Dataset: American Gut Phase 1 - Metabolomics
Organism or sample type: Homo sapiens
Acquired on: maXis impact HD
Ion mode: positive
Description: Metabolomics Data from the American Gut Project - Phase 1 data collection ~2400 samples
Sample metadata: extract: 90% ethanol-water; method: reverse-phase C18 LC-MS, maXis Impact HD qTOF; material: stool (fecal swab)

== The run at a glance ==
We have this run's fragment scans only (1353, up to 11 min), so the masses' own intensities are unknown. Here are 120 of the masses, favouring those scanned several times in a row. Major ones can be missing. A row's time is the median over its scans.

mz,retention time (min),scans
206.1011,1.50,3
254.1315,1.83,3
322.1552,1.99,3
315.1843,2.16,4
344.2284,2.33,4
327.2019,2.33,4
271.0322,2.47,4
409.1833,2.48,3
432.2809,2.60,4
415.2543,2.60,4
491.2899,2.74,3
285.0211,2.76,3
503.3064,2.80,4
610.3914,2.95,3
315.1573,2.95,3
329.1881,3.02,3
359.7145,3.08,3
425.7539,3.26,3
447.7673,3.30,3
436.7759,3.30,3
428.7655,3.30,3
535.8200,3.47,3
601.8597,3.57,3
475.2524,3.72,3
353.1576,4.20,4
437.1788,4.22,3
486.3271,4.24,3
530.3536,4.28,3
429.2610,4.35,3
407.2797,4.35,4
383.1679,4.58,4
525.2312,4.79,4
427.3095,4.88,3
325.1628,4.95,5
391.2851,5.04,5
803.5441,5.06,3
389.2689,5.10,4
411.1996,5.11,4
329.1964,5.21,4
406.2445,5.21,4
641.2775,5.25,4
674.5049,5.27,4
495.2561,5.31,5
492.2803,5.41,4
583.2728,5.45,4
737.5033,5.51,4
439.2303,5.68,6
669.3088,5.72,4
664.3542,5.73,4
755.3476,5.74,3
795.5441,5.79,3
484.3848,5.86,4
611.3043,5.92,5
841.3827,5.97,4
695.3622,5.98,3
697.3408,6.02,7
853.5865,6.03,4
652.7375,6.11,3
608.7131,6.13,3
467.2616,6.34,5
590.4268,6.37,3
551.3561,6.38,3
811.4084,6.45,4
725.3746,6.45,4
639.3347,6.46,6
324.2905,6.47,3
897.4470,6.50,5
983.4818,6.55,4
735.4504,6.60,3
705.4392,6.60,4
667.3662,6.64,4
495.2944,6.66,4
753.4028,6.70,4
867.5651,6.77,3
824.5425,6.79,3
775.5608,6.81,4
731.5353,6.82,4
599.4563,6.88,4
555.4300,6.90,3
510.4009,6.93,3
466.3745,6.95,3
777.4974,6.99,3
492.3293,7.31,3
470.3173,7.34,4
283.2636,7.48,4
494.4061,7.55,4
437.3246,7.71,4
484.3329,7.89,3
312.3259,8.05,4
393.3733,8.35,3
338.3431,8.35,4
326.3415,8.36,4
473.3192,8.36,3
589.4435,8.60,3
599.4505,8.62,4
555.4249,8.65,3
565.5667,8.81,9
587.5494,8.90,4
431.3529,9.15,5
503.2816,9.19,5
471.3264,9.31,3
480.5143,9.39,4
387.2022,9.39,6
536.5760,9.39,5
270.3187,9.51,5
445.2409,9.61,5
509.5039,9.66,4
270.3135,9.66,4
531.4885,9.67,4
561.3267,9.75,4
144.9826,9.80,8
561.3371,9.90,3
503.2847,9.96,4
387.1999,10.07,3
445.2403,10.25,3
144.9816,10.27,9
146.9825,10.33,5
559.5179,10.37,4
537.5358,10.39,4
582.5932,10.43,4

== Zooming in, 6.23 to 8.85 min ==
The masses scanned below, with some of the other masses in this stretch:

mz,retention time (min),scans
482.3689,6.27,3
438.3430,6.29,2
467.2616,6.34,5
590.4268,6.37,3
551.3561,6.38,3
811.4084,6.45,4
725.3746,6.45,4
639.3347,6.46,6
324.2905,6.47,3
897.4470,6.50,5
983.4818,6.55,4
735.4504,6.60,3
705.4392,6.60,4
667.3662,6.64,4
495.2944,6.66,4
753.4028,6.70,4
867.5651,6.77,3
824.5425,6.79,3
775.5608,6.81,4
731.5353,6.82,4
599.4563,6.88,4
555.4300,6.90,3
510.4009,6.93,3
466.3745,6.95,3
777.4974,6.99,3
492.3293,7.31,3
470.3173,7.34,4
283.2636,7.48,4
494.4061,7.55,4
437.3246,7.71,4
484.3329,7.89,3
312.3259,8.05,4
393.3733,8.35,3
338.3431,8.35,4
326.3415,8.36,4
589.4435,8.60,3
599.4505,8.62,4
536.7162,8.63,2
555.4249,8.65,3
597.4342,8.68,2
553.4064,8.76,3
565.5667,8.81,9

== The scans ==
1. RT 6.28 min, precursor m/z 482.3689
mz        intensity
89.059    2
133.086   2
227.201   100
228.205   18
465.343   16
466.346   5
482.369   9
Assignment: Likely CCCCCCCCCCCC(=O)OCCOCCOCCOCCOCCOCCO or a close isomer (C24H48O8, [M+NH4]+). Class: Fatty Acyls.
Assigned peaks:
  m/z 227.201 C14H27O2+
  m/z 465.343 C24H49O8+ (loss of NH3)
  m/z 482.369 C24H52NO8+ (precursor)

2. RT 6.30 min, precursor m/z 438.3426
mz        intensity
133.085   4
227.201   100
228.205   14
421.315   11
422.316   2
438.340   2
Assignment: Likely CCCCCCCCCCCC(=O)OCCOCCOCCOCCOCCO or a close isomer (C22H44O7, [M+NH4]+). Class: Fatty Acyls.
Assigned peaks:
  m/z 227.201 C14H27O2+
  m/z 421.315 C22H45O7+ (loss of NH3)
  m/z 438.340 C22H48NO7+ (precursor)

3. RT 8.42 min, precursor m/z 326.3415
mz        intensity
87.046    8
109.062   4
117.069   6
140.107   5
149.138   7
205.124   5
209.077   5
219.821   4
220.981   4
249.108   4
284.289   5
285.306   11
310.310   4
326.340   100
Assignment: Best ion formula, uncertain: C21H44NO+. A better scan would help confirm this.

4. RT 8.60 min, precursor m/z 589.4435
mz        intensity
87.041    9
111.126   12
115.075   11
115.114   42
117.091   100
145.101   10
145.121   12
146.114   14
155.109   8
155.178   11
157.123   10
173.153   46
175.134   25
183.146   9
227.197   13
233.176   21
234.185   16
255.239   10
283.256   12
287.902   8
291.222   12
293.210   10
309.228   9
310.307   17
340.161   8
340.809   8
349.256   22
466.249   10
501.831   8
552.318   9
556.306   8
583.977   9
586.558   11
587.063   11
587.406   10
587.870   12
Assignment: Best ion formula, uncertain: C36H61O6+. A better scan would help confirm this.

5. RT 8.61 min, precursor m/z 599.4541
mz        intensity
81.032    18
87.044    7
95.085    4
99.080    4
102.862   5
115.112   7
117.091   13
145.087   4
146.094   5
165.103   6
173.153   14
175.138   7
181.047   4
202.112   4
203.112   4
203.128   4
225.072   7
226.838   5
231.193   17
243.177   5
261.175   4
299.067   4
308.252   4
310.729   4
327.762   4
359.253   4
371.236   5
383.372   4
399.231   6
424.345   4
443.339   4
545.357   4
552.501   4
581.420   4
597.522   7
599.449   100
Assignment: Low-mass fragments fit 115.112 C7H15O+, 95.085 C7H11+, 87.044 C4H7O2+. Formula: undetermined. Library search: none.

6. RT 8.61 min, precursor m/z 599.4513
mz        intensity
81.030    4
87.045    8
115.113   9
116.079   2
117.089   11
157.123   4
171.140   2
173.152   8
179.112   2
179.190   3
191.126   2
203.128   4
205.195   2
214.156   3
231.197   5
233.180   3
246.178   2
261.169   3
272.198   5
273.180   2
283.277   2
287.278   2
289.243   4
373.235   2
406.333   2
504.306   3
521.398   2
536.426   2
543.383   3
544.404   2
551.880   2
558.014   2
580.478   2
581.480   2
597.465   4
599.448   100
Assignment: Best ion formula, uncertain: C32H64NaO8+. This ion alone may not settle the call.

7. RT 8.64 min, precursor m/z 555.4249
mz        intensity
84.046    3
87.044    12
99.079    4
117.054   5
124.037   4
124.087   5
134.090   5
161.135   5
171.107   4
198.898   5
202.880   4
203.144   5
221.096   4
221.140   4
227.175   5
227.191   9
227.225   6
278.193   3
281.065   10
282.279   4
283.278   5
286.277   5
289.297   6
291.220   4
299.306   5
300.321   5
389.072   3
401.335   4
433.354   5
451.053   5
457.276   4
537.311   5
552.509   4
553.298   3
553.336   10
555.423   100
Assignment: Best ion formula, uncertain: C30H60NaO7+. A better scan would help confirm this.

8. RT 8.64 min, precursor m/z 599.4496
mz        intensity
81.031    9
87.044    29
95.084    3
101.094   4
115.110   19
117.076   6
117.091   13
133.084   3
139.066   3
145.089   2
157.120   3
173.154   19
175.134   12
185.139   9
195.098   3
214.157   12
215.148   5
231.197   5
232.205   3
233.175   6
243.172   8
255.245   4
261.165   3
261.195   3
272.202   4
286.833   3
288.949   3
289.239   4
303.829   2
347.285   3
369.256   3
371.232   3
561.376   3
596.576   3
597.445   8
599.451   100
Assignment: Best ion formula, uncertain: C32H64NaO8+. This ion alone may not settle the call.

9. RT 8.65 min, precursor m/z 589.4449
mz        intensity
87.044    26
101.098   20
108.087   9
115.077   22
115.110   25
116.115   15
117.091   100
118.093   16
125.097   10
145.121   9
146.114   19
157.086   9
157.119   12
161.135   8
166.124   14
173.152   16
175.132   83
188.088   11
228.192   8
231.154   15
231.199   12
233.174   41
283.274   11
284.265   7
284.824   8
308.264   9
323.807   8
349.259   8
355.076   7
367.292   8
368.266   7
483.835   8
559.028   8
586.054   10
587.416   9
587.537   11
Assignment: Best ion formula, uncertain: C36H61O6+. A better scan would help confirm this.
Assigned peaks:
  m/z 87.044 C4H7O2+
  m/z 117.091 C6H13O2+
  m/z 157.086 C8H13O3+
  m/z 173.152 C10H21O2+
  m/z 175.132 C9H19O3+
  m/z 233.174 C12H25O4+
  m/z 349.259 C18H37O6+

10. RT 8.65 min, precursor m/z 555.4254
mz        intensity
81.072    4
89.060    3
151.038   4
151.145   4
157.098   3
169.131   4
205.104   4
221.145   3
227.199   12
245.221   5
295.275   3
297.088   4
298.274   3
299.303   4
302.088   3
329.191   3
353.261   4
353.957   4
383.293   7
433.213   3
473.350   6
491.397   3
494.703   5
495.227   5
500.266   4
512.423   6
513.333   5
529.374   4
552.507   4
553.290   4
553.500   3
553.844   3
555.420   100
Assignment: Best ion formula, uncertain: C30H60NaO7+. A better scan would help confirm this.

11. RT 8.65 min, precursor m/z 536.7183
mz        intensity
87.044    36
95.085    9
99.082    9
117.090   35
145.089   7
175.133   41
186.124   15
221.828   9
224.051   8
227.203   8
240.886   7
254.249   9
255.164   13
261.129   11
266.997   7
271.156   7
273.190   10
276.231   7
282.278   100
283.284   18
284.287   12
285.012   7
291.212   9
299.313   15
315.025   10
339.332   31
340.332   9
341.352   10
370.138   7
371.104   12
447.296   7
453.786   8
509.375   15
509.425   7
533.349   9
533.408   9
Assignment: Low-mass fragments fit 95.085 C7H11+, 87.044 C4H7O2+. Formula: undetermined. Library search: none.

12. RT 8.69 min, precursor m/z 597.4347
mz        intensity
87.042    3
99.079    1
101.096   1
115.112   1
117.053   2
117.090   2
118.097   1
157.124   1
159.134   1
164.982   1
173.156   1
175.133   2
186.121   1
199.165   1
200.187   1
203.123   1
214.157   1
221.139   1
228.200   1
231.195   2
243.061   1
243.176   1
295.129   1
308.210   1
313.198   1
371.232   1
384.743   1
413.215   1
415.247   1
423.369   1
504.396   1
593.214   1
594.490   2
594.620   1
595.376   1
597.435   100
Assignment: Best ion formula, uncertain: C32H62NaO8+. This ion alone may not settle the call.

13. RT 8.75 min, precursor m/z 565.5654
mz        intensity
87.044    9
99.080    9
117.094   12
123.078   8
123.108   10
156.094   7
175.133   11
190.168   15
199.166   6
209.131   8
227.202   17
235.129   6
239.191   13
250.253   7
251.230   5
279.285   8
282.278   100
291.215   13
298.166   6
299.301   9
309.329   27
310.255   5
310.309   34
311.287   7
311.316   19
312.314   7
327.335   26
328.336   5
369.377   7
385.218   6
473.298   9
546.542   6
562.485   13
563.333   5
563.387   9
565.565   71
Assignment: Likely formula C36H72N2O2 ([M+H]+, ion C36H73N2O2+). A better scan would help confirm this.
Candidates for C36H72N2O2 [M+H]+, with the chance of each:
  N-[2-(hexadecanoylamino)ethyl]octadecanamide, CCCCCCCCCCCCCCCCCC(=O)NCCNC(=O)CCCCCCCCCCCCCCC 15%
  N-[4-(hexadecanoylamino)butyl]hexadecanamide, CCCCCCCCCCCCCCCC(=O)NCCCCNC(=O)CCCCCCCCCCCCCCC 6%
  other 79%
Assigned peaks:
  m/z 87.044 C4H7O2+
  m/z 99.080 C6H11O+
  m/z 250.253 C17H32N+
  m/z 282.278 C18H36NO+
  m/z 310.309 C20H40NO+
  m/z 327.335 C20H43N2O+
  m/z 565.565 C36H73N2O2+ (precursor)

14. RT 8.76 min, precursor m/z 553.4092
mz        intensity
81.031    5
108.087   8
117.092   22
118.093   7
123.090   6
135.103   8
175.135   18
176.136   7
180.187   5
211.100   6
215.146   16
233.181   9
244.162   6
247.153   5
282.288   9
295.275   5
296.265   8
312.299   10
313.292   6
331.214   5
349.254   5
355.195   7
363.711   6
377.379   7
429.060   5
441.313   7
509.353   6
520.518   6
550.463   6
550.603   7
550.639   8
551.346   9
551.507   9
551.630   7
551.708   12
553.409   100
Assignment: Best ion formula, uncertain: C30H58NaO7+. A better scan would help confirm this.

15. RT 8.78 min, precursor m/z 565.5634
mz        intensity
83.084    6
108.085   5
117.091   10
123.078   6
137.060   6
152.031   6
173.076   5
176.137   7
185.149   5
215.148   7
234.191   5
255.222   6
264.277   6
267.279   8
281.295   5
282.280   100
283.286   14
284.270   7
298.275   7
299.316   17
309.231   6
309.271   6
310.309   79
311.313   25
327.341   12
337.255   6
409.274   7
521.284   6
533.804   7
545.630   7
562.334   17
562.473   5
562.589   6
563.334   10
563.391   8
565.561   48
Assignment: [M+H]+ of C36H72N2O2; a weak lead is N-[2-(hexadecanoylamino)ethyl]octadecanamide, CCCCCCCCCCCCCCCCCC(=O)NCCNC(=O)CCCCCCCCCCCCCCC or something close to it. A better scan would help confirm this.
Assigned peaks:
  m/z 117.091 C6H13O2+
  m/z 137.060 C8H9O2+
  m/z 267.279 C17H35N2+
  m/z 281.295 C18H37N2+
  m/z 282.280 C18H36NO+
  m/z 310.309 C20H40NO+
  m/z 565.561 C36H73N2O2+ (precursor)

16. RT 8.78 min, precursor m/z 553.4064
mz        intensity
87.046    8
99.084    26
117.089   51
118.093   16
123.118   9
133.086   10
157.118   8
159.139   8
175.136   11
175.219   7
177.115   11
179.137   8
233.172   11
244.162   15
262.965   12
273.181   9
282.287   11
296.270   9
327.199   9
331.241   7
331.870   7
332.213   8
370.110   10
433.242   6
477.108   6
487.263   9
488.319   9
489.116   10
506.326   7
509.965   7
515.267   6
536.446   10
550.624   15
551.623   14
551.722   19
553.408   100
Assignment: Best ion formula, uncertain: C30H58NaO7+. A better scan would help confirm this. Much of the strong signal is not assigned to this ion.

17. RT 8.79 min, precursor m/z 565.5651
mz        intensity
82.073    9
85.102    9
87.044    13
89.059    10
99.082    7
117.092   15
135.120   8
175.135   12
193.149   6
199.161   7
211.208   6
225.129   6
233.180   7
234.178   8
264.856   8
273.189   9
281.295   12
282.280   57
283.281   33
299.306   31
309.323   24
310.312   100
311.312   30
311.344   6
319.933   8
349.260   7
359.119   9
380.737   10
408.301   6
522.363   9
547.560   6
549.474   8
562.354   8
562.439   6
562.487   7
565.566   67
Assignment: Best ion formula, uncertain: C36H73N2O2+.

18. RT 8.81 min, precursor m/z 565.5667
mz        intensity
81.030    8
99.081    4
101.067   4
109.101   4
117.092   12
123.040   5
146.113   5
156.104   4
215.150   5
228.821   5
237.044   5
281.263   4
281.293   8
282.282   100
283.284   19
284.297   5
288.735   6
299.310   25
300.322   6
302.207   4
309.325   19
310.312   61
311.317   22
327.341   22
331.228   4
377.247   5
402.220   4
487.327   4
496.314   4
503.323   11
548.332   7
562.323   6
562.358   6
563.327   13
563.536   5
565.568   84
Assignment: Best ion formula, uncertain: C36H73N2O2+. A better scan would help confirm this.

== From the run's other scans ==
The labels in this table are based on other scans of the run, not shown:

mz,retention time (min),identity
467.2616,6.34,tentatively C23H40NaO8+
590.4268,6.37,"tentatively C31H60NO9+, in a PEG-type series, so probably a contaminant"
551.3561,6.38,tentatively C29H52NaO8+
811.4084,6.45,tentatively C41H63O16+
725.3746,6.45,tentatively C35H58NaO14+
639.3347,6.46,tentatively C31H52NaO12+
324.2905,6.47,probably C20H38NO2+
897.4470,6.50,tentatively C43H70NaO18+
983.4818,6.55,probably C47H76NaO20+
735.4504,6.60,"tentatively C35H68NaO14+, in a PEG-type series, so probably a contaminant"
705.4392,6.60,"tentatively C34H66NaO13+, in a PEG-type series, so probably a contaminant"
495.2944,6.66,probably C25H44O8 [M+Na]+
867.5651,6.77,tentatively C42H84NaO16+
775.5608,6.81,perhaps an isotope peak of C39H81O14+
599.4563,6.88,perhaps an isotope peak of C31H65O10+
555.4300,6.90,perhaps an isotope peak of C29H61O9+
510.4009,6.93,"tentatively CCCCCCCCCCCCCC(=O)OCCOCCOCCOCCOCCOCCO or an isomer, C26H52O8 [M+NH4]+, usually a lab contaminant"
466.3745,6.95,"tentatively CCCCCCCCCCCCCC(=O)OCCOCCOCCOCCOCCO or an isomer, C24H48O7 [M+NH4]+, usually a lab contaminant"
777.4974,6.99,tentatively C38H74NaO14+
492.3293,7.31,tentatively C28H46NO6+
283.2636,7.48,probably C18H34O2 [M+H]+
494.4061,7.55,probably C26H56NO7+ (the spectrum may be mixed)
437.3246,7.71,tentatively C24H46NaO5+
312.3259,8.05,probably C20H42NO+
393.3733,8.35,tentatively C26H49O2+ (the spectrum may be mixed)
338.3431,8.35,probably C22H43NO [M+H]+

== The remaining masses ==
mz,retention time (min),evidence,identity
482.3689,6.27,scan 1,"likely CCCCCCCCCCCC(=O)OCCOCCOCCOCCOCCOCCO or an isomer, C24H48O8 [M+NH4]+, usually a lab contaminant"
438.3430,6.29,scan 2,"likely CCCCCCCCCCCC(=O)OCCOCCOCCOCCOCCO or an isomer, C22H44O7 [M+NH4]+, usually a lab contaminant"
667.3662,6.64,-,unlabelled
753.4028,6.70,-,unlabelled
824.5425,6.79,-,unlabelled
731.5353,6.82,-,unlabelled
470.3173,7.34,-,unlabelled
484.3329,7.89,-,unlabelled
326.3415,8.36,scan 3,tentatively C21H44NO+
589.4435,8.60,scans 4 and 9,tentatively C36H61O6+
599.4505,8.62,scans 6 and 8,tentatively C32H64NaO8+
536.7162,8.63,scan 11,unlabelled
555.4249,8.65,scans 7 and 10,tentatively C30H60NaO7+
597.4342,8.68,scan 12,tentatively C32H62NaO8+
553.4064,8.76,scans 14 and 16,tentatively C30H58NaO7+
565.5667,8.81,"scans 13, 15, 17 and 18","tentatively N-[2-(hexadecanoylamino)ethyl]octadecanamide or an isomer, C36H72N2O2 [M+H]+, usually a lab contaminant"